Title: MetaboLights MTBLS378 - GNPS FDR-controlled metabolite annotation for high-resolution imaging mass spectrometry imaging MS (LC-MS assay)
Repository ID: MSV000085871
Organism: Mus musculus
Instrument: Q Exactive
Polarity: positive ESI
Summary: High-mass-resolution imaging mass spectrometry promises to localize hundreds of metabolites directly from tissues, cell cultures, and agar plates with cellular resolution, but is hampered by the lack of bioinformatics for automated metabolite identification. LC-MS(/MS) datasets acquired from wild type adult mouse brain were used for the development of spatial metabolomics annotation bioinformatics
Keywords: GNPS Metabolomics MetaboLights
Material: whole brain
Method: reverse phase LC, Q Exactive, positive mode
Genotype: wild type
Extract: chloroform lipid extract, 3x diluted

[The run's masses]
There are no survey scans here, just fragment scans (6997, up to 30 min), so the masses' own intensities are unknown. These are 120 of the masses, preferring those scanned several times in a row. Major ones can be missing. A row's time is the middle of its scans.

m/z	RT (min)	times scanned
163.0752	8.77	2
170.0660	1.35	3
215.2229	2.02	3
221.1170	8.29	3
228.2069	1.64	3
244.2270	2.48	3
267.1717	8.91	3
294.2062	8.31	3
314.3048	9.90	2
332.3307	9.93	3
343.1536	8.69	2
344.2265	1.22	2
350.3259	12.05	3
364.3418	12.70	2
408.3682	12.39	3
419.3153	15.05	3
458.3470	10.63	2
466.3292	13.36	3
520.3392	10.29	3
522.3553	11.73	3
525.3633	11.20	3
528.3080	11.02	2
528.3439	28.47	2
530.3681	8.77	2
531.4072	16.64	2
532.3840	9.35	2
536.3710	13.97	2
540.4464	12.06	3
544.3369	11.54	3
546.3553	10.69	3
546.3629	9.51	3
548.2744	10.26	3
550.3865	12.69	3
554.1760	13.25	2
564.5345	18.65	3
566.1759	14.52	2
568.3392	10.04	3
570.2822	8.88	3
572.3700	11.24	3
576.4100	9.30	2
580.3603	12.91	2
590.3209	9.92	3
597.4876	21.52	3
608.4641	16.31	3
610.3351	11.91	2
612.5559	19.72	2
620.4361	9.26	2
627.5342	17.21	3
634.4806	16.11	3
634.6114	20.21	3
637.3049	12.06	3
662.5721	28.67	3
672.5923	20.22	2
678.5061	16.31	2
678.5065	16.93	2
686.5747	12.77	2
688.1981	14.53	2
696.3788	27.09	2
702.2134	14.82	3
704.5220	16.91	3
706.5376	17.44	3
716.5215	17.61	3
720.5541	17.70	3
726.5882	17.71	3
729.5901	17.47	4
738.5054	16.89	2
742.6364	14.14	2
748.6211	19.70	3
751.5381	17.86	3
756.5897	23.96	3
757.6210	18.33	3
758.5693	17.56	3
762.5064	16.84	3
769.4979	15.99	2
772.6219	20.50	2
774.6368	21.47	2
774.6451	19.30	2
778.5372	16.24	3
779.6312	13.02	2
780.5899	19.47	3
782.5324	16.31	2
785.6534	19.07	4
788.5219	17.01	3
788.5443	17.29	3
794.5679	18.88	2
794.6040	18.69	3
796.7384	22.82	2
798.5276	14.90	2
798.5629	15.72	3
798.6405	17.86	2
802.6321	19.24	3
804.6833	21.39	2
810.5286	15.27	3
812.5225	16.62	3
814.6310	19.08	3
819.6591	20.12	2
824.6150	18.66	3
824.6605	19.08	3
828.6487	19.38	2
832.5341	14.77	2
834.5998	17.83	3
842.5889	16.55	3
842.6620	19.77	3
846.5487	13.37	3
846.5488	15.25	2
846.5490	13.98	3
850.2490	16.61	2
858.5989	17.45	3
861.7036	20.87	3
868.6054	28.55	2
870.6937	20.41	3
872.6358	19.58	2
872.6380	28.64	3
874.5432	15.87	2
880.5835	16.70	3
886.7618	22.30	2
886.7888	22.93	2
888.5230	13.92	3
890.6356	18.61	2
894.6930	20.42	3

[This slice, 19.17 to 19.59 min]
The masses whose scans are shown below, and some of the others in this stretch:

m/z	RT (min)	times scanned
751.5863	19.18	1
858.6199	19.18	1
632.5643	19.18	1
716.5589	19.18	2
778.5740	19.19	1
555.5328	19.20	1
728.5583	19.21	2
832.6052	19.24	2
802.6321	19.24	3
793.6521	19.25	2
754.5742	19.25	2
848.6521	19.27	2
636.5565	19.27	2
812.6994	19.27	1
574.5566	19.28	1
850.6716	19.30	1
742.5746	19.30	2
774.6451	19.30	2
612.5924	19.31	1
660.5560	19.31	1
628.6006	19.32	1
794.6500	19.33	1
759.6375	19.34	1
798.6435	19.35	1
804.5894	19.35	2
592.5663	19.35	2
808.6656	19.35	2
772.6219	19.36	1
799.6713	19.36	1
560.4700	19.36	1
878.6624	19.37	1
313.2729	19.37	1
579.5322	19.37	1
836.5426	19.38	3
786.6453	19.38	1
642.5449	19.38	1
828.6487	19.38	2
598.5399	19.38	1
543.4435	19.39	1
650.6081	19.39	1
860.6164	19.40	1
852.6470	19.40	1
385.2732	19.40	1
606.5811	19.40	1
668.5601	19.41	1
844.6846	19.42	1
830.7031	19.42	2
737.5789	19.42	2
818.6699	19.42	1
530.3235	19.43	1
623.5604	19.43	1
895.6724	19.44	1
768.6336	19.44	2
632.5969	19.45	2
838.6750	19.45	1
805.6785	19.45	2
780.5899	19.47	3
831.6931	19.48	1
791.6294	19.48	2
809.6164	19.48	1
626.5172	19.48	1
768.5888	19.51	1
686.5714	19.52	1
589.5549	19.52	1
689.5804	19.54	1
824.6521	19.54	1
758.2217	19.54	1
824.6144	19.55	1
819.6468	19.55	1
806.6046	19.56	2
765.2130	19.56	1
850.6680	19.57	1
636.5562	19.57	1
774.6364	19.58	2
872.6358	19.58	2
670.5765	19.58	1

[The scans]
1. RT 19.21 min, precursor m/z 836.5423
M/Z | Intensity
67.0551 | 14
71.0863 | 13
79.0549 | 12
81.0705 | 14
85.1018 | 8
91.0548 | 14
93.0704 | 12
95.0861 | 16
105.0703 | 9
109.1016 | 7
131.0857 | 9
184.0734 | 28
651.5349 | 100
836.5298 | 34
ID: phosphatidylserine; PS 40:6; C46H78NO10P; [M+H]+. Only the total of carbons and double bonds is known.
Assigned peaks:
- m/z 67.0551 C5H7+
- m/z 71.0863 C5H11+
- m/z 79.0549 C6H7+
- m/z 81.0705 C6H9+
- m/z 85.1018 C6H13+
- m/z 91.0548 C7H7+
- m/z 93.0704 C7H9+
- m/z 95.0861 C7H11+
- m/z 105.0703 C8H9+
- m/z 109.1016 C8H13+
- m/z 131.0857 C10H11+

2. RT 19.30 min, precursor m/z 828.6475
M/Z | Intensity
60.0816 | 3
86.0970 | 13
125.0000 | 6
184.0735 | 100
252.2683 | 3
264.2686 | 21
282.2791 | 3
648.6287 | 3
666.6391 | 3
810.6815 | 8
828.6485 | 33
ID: The ion is C47H91NO8P+. Estimated probability 1.00. Class: Glycerophospholipids.
Assigned peaks:
- m/z 86.0970 C5H12N+
- m/z 125.0000 C2H6O4P+
- m/z 264.2686 C18H34N+
- m/z 828.6485 precursor

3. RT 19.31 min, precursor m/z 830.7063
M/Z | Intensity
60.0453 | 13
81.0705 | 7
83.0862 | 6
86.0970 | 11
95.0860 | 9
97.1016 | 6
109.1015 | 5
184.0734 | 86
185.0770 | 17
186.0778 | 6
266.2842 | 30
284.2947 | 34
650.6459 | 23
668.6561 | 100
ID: Losses from the precursor: C6H10O5 to 668.6561, C6H12O6 to 650.6459. Low-mass fragments fit 109.1015 C8H13+, 97.1016 C7H13+, 95.0860 C7H11+, 86.0970 C5H12N+, 83.0862 C6H11+, 81.0705 C6H9+, 60.0453 C2H6NO+. Formula: undetermined. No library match.

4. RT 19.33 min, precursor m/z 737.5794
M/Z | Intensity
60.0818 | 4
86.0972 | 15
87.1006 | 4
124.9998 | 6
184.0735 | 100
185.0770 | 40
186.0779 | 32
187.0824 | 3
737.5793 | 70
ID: Low-mass fragments fit 86.0972 C5H12N+. Ranked ion formulas (unconfirmed): C39H82N2O8P+ 0.42. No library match.

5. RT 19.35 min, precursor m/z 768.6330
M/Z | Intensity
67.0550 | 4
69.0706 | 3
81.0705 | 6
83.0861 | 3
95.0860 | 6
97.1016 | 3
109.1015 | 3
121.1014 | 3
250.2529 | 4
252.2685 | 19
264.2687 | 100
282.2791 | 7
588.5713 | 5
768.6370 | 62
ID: Fragments are those of a hexosylceramide. Mass fits HexCer 18:1;O2/21:1, C45H85NO8, as [M+H]+.
Assigned peaks:
- m/z 81.0705 C6H9+
- m/z 95.0860 C7H11+
- m/z 264.2687 C18H34N+
- m/z 588.5713 C39H74NO2+
- m/z 768.6370 precursor

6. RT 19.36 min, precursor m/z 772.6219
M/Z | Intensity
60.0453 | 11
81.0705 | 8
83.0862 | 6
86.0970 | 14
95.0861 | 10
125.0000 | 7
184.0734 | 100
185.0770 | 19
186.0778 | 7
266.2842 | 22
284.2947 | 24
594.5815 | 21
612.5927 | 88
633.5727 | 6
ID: Level 3: PC O-36:2 | C44H86NO7P | [M+H]+.
Assigned peaks:
- m/z 60.0453 C2H6NO+
- m/z 81.0705 C6H9+
- m/z 83.0862 C6H11+
- m/z 86.0970 C5H12N+
- m/z 95.0861 C7H11+
- m/z 125.0000 C2H6O4P+
- m/z 266.2842 C18H36N+
- m/z 284.2947 C18H38NO+
- m/z 612.5927 C38H78NO4+

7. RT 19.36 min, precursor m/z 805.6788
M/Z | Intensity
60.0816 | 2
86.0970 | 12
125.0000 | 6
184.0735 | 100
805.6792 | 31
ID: Likely formula C45H93N2O7P ([M+H]+, ion C45H94N2O7P+). Estimated probability 0.84.
Assigned peaks:
- m/z 86.0970 C5H12N+
- m/z 125.0000 C2H6O4P+
- m/z 805.6792 precursor

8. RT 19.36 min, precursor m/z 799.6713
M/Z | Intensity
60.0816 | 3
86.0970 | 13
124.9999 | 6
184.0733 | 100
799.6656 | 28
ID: Lipid: SM 41:2;O2 (C46H91N2O6P, [M+H]+).
Assigned peaks:
- m/z 86.0970 C5H12N+
- m/z 124.9999 C2H6O4P+
- m/z 799.6656 precursor

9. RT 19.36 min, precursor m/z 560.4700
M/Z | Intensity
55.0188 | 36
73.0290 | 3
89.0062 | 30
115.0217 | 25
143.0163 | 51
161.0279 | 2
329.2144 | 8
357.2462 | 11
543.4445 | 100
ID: Tentatively dodecyl 3-(3-oxo-3-tetradecoxypropyl)sulfanylpropanoate, CCCCCCCCCCCCCCOC(=O)CCSCCC(=O)OCCCCCCCCCCCC or a related isomer (C32H62O4S, [M+NH4]+). Estimated probability 0.64.
Assigned peaks:
- m/z 55.0188 C3H3O+
- m/z 89.0062 C3H5OS+
- m/z 115.0217 C5H7OS+
- m/z 143.0163 C6H7O2S+
- m/z 543.4445 C32H63O4S+ loss of NH3

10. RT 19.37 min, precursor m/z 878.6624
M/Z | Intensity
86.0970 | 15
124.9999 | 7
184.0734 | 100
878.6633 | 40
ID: Best ion formula, uncertain: C51H93NO8P+.
Assigned peaks:
- m/z 86.0970 C5H12N+
- m/z 124.9999 C2H6O4P+
- m/z 878.6633 precursor

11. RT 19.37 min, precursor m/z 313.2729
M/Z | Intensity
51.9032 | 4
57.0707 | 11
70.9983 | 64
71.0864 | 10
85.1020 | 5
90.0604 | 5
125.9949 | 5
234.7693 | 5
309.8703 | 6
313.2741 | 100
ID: Best ion formula, uncertain: C19H37O3+. May be an in-source fragment.

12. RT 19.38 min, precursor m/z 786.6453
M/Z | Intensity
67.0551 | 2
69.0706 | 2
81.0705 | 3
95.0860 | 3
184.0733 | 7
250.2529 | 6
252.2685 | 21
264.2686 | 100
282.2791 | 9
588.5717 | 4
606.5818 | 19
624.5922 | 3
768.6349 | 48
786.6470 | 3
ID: Likely the lipid HexCer 39:1;O3 (C45H87NO9, [M+H]+). Estimated probability 0.70.
Assigned peaks:
- m/z 264.2686 C18H34N+
- m/z 282.2791 C18H36NO+
- m/z 588.5717 C39H74NO2+
- m/z 768.6349 C45H86NO8+ loss of H2O
- m/z 786.6470 precursor

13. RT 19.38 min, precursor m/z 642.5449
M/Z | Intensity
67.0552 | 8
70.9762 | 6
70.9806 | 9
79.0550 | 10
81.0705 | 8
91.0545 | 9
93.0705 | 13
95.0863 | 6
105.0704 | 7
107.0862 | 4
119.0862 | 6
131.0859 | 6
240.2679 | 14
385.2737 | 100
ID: Best ion formula, uncertain: C41H72NO4+.
Assigned peaks:
- m/z 67.0552 C5H7+
- m/z 79.0550 C6H7+
- m/z 81.0705 C6H9+
- m/z 91.0545 C7H7+
- m/z 93.0705 C7H9+
- m/z 95.0863 C7H11+
- m/z 105.0704 C8H9+
- m/z 107.0862 C8H11+
- m/z 119.0862 C9H11+
- m/z 131.0859 C10H11+
- m/z 385.2737 C25H37O3+

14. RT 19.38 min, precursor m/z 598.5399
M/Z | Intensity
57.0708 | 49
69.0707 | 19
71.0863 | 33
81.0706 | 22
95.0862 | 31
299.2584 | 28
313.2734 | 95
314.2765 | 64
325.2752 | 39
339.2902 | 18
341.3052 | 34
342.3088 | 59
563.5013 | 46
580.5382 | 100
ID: The ion is C36H72NO5+.

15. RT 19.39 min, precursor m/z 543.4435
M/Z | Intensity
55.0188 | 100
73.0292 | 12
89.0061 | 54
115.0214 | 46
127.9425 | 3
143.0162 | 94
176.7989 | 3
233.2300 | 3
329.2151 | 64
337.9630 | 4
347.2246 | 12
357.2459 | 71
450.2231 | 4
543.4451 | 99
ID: Appears at about the same time as scan 9, and the two masses fit one molecule, C32H62O4S, as [M+NH4]+ there and [M+H]+ here. Tentatively dodecyl 3-(3-oxo-3-tetradecoxypropyl)sulfanylpropanoate, CCCCCCCCCCCCCCOC(=O)CCSCCC(=O)OCCCCCCCCCCCC or a related isomer (C32H62O4S, [M+H]+). Estimated probability 0.68.
Assigned peaks:
- m/z 55.0188 C3H3O+
- m/z 73.0292 C3H5O2+
- m/z 89.0061 C3H5OS+
- m/z 115.0214 C5H7OS+
- m/z 143.0162 C6H7O2S+
- m/z 329.2151 C18H33O3S+
- m/z 357.2459 C20H37O3S+
- m/z 543.4451 precursor

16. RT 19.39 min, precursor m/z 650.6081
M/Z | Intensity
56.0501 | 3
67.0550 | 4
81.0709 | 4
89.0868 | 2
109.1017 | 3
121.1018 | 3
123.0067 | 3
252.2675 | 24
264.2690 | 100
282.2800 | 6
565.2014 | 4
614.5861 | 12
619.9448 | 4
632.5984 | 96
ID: A weak lead: Cer 41:2;O3, C41H79NO4, [M+H]+. Estimated probability 0.51.
Assigned peaks:
- m/z 67.0550 C5H7+
- m/z 81.0709 C6H9+
- m/z 264.2690 C18H34N+
- m/z 282.2800 C18H36NO+
- m/z 632.5984 C41H78NO3+ loss of H2O

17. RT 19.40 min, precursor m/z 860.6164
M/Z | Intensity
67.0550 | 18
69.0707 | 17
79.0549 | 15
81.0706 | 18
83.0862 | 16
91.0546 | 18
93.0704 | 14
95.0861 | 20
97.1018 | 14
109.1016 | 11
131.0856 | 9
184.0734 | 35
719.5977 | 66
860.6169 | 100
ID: Best ion formula, uncertain: C50H87NO8P+. Estimated probability 0.85.
Assigned peaks:
- m/z 67.0550 C5H7+
- m/z 69.0707 C5H9+
- m/z 79.0549 C6H7+
- m/z 81.0706 C6H9+
- m/z 83.0862 C6H11+
- m/z 91.0546 C7H7+
- m/z 93.0704 C7H9+
- m/z 95.0861 C7H11+
- m/z 97.1018 C7H13+
- m/z 109.1016 C8H13+
- m/z 131.0856 C10H11+
- m/z 860.6169 precursor

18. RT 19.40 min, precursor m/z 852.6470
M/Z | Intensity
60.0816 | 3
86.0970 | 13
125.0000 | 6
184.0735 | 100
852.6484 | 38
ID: Best ion formula, uncertain: C49H91NO8P+. Estimated probability 0.83.
Assigned peaks:
- m/z 86.0970 C5H12N+
- m/z 125.0000 C2H6O4P+
- m/z 852.6484 precursor

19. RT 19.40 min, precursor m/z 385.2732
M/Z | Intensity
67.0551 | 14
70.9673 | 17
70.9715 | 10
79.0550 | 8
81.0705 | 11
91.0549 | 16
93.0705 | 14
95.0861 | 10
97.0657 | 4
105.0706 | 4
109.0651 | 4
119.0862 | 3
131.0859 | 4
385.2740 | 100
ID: The ion is C25H37O3+. Estimated probability 0.98.
Assigned peaks:
- m/z 67.0551 C5H7+
- m/z 79.0550 C6H7+
- m/z 81.0705 C6H9+
- m/z 91.0549 C7H7+
- m/z 93.0705 C7H9+
- m/z 95.0861 C7H11+
- m/z 97.0657 C6H9O+
- m/z 105.0706 C8H9+
- m/z 109.0651 C7H9O+
- m/z 119.0862 C9H11+
- m/z 131.0859 C10H11+
- m/z 385.2740 precursor

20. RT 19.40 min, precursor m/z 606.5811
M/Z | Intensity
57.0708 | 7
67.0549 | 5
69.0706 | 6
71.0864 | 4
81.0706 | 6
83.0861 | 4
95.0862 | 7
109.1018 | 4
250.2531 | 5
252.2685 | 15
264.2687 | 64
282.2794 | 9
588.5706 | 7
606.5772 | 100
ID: ceramide; Cer 18:1;O2/21:1; C39H75NO3; [M+H]+.
Assigned peaks:
- m/z 57.0708 C4H9+
- m/z 67.0549 C5H7+
- m/z 69.0706 C5H9+
- m/z 71.0864 C5H11+
- m/z 81.0706 C6H9+
- m/z 83.0861 C6H11+
- m/z 95.0862 C7H11+
- m/z 109.1018 C8H13+
- m/z 250.2531 C17H32N+
- m/z 264.2687 C18H34N+
- m/z 282.2794 C18H36NO+
- m/z 606.5772 precursor

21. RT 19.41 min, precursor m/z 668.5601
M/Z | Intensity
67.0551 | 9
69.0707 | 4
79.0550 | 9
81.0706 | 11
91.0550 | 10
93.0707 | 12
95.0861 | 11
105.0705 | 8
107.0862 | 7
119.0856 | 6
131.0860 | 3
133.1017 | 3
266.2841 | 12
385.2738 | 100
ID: Ranked ion formulas (unconfirmed): C43H74NO4+ 0.88. If right, neutral C43H70O4, [M+NH4]+. If C43H74NO4+: peaks explained: 385.2738 C25H37O3+, 119.0856 C9H11+, 107.0862 C8H11+, 105.0705 C8H9+, 95.0861 C7H11+, 93.0707 C7H9+, 91.0550 C7H7+, 81.0706 C6H9+, 79.0550 C6H7+, 67.0551 C5H7+. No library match.

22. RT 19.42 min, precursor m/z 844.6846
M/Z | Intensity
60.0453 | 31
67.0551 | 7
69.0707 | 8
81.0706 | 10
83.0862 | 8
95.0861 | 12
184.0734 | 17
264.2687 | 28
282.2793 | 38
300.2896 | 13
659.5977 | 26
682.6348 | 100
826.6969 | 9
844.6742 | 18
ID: Likely formula C48H93NO10 ([M+H]+, ion C48H94NO10+). Estimated probability 0.94.
Assigned peaks:
- m/z 60.0453 C2H6NO+
- m/z 67.0551 C5H7+
- m/z 69.0707 C5H9+
- m/z 81.0706 C6H9+
- m/z 83.0862 C6H11+
- m/z 95.0861 C7H11+
- m/z 264.2687 C18H34N+
- m/z 282.2793 C18H36NO+
- m/z 682.6348 C42H84NO5+

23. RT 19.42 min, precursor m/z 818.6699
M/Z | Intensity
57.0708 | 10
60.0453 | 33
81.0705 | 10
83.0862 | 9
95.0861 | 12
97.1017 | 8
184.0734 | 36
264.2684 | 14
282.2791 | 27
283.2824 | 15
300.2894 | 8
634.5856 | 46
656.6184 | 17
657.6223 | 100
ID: Losses from the precursor: C6H10O5 to 656.6184. Low-mass fragments fit 97.1017 C7H13+, 95.0861 C7H11+, 83.0862 C6H11+, 81.0705 C6H9+, 60.0453 C2H6NO+. Formula: undetermined. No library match.

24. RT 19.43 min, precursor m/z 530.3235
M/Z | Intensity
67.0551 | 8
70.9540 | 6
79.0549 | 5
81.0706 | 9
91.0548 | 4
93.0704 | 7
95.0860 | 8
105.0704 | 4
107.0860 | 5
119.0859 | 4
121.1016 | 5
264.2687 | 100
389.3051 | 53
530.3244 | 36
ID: Level 3: LPE 22:4 | C27H48NO7P | [M+H]+.
Assigned peaks:
- m/z 67.0551 C5H7+
- m/z 79.0549 C6H7+
- m/z 81.0706 C6H9+
- m/z 93.0704 C7H9+
- m/z 95.0860 C7H11+
- m/z 107.0860 C8H11+
- m/z 121.1016 C9H13+
- m/z 264.2687 C18H34N+
- m/z 389.3051 C25H41O3+
- m/z 530.3244 precursor

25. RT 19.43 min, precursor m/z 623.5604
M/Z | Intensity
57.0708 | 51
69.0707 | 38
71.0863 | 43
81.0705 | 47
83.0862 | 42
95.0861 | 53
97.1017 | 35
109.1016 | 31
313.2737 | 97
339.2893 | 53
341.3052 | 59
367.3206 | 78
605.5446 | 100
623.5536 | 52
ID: Low-mass fragments fit 109.1016 C8H13+, 97.1017 C7H13+, 95.0861 C7H11+, 83.0862 C6H11+, 81.0705 C6H9+, 71.0863 C5H11+, 69.0707 C5H9+, 57.0708 C4H9+. Formula: undetermined. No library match.

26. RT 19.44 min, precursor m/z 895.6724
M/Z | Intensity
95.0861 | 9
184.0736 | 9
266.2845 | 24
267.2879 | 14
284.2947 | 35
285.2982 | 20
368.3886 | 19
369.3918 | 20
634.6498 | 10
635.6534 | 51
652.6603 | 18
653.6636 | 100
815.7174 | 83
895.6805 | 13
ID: A weak lead: SHexCer 42:0;O2, C48H95NO11S, [M+H]+. The selected precursor is its M+1 isotope peak. Estimated probability 0.57.

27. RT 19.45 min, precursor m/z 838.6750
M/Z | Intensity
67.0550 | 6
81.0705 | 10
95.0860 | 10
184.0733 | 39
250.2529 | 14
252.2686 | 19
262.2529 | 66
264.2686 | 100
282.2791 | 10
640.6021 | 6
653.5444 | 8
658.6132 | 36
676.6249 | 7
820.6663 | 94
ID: Losses from the precursor: H2O to 820.6663, C6H12O6 to 658.6132. Low-mass fragments fit 95.0860 C7H11+, 81.0705 C6H9+, 67.0550 C5H7+. Formula: undetermined. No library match.

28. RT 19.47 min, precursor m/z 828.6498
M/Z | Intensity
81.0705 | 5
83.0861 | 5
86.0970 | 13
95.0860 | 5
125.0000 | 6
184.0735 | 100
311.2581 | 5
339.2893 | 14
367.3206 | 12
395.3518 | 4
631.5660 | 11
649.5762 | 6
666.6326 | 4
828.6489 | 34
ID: The ion is C47H91NO8P+. Estimated probability 0.93. Class: Glycerophospholipids. A better scan would help confirm this.
Assigned peaks:
- m/z 81.0705 C6H9+
- m/z 83.0861 C6H11+
- m/z 86.0970 C5H12N+
- m/z 95.0860 C7H11+
- m/z 125.0000 C2H6O4P+
- m/z 311.2581 C19H35O3+
- m/z 339.2893 C21H39O3+
- m/z 631.5660 C41H75O4+
- m/z 828.6489 precursor

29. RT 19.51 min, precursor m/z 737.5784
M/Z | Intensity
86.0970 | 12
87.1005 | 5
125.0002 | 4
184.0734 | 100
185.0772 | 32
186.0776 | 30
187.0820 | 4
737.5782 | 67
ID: Low-mass fragments fit 86.0970 C5H12N+. Ranked ion formulas (unconfirmed): C39H82N2O8P+ 0.20. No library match.

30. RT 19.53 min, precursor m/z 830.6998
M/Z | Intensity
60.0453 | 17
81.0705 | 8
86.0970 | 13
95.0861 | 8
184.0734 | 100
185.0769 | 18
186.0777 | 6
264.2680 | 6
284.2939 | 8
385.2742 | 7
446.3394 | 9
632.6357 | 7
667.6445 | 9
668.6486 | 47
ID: ether phosphatidylcholine; PC O-40:1; C48H96NO7P; [M+H]+.
Assigned peaks:
- m/z 60.0453 C2H6NO+
- m/z 81.0705 C6H9+
- m/z 86.0970 C5H12N+
- m/z 95.0861 C7H11+
- m/z 446.3394 C24H49NO4P+
- m/z 632.6357 C42H82NO2+

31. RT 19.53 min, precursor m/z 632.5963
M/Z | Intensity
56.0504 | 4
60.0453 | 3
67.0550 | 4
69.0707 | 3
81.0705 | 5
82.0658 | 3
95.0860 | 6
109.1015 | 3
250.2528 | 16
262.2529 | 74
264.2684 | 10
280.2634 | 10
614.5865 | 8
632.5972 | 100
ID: Comes out with scan 16, and the two masses fit one molecule, C41H79NO4, as [M+H]+ there and [M+H-H2O]+ here. Without that clue: A weak lead: Cer 41:3;O2, C41H77NO3, [M+H]+. Estimated probability 0.55.
Assigned peaks:
- m/z 56.0504 C3H6N+
- m/z 60.0453 C2H6NO+
- m/z 67.0550 C5H7+
- m/z 69.0707 C5H9+
- m/z 81.0705 C6H9+
- m/z 82.0658 C5H8N+
- m/z 95.0860 C7H11+
- m/z 109.1015 C8H13+
- m/z 262.2529 C18H32N+
- m/z 632.5972 precursor

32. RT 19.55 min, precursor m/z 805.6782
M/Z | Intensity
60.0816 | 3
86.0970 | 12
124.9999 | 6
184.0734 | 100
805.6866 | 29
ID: Best ion formula, uncertain: C45H94N2O7P+. Estimated probability 0.74.
Assigned peaks:
- m/z 86.0970 C5H12N+
- m/z 124.9999 C2H6O4P+
- m/z 805.6866 precursor

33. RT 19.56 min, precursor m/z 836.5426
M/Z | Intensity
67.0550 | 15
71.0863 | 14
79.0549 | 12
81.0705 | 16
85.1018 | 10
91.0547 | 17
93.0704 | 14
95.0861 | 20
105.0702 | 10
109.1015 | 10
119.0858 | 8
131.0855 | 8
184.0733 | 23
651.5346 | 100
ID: Fragments are those of a phosphatidylserine. Mass fits PS 40:6, C46H78NO10P, as [M+H]+.
Assigned peaks:
- m/z 67.0550 C5H7+
- m/z 71.0863 C5H11+
- m/z 79.0549 C6H7+
- m/z 81.0705 C6H9+
- m/z 85.1018 C6H13+
- m/z 91.0547 C7H7+
- m/z 93.0704 C7H9+
- m/z 95.0861 C7H11+
- m/z 105.0702 C8H9+
- m/z 109.1015 C8H13+
- m/z 119.0858 C9H11+
- m/z 131.0855 C10H11+

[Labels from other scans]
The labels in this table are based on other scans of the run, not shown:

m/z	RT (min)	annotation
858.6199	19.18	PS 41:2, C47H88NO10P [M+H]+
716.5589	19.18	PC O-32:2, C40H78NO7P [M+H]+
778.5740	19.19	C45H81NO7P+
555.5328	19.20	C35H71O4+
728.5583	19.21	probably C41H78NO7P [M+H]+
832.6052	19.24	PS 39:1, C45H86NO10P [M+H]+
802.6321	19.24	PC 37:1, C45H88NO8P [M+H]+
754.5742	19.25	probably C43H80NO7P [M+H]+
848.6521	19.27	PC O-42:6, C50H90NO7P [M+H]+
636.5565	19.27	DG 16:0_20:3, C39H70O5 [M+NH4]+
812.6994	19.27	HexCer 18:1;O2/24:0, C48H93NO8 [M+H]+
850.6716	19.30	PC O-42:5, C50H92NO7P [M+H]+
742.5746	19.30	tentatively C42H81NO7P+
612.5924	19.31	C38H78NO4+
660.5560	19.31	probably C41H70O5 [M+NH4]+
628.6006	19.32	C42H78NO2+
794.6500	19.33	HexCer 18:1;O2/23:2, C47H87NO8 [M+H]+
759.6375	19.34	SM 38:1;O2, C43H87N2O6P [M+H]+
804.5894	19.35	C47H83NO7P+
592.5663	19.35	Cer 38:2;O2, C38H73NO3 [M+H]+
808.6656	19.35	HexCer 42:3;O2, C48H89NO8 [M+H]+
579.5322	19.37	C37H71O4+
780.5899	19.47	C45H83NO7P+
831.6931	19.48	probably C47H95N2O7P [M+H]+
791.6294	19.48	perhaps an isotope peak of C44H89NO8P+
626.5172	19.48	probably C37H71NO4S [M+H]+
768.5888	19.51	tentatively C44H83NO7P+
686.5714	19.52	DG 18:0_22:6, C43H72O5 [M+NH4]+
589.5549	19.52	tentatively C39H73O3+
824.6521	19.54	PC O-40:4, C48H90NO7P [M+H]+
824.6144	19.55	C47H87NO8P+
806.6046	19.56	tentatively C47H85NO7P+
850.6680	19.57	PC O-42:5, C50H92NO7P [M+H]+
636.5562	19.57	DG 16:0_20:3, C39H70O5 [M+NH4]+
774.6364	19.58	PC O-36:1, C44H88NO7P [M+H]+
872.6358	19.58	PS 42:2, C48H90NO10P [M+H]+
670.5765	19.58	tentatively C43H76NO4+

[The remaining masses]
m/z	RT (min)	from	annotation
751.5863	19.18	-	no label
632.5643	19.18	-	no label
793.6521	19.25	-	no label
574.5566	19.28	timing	probably [M+H-H2O]+ of the molecule that gives 592.5663 (Cer 38:2;O2)
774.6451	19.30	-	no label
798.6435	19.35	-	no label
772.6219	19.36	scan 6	PC O-36:2, C44H86NO7P [M+H]+
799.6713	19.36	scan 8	SM 41:2;O2, C46H91N2O6P [M+H]+
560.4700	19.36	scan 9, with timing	probably [M+NH4]+ of the molecule that gives 543.4435 (C32H62O4S), usually a lab contaminant
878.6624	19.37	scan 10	tentatively C51H93NO8P+
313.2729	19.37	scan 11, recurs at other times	tentatively C19H37O3+ (perhaps background, or a peak's tail)
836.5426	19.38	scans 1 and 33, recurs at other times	PS 40:6, C46H78NO10P [M+H]+ (perhaps background, or a peak's tail)
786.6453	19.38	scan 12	likely HexCer 39:1;O3, C45H87NO9 [M+H]+
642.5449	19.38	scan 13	tentatively C41H72NO4+
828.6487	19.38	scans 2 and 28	C47H91NO8P+
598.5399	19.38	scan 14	probably C36H72NO5+
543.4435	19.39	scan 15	tentatively dodecyl 3-(3-oxo-3-tetradecoxypropyl)sulfanylpropanoate or an isomer, C32H62O4S [M+H]+, usually a lab contaminant
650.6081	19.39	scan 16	tentatively Cer 41:2;O3, C41H79NO4 [M+H]+
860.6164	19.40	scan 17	tentatively C50H87NO8P+
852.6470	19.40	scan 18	tentatively C49H91NO8P+
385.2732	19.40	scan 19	C25H37O3+
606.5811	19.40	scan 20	Cer 18:1;O2/21:1, C39H75NO3 [M+H]+
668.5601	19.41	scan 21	no label
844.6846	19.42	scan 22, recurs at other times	probably C48H93NO10 [M+H]+ (perhaps background, or a peak's tail)
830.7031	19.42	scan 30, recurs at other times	PC O-40:1, C48H96NO7P [M+H]+ (perhaps background, or a peak's tail)
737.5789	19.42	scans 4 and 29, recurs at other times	no label (perhaps background, or a peak's tail)
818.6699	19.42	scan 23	no label
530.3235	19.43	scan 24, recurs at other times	LPE 22:4, C27H48NO7P [M+H]+ (perhaps background, or a peak's tail)
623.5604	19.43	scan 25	no label
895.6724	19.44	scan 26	perhaps an isotope peak of C48H96NO11S+
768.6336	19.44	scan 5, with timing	HexCer 18:1;O2/21:1, C45H85NO8 [M+H]+, though it may just be [M+H-H2O]+ of the molecule that gives 786.6453 (likely HexCer 39:1;O3)
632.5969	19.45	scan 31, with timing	tentatively Cer 41:3;O2, C41H77NO3 [M+H]+, though it may just be [M+H-H2O]+ of the molecule that gives 650.6081 (tentatively Cer 41:2;O3)
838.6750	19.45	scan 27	no label
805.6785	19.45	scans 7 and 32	probably C45H93N2O7P [M+H]+
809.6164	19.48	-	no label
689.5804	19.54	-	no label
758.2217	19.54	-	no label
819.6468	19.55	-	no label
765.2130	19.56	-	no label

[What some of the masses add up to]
- At 19.35 min, 2 masses probably come from one molecule, Cer 38:2;O2 (C38H73NO3): 592.5663 [M+H]+ and 574.5566 [M+H-H2O]+.
- At 19.39 min, 2 masses probably come from one molecule, tentatively dodecyl 3-(3-oxo-3-tetradecoxypropyl)sulfanylpropanoate or an isomer (C32H62O4S), usually a lab contaminant: 543.4435 [M+H]+ and 560.4700 [M+NH4]+.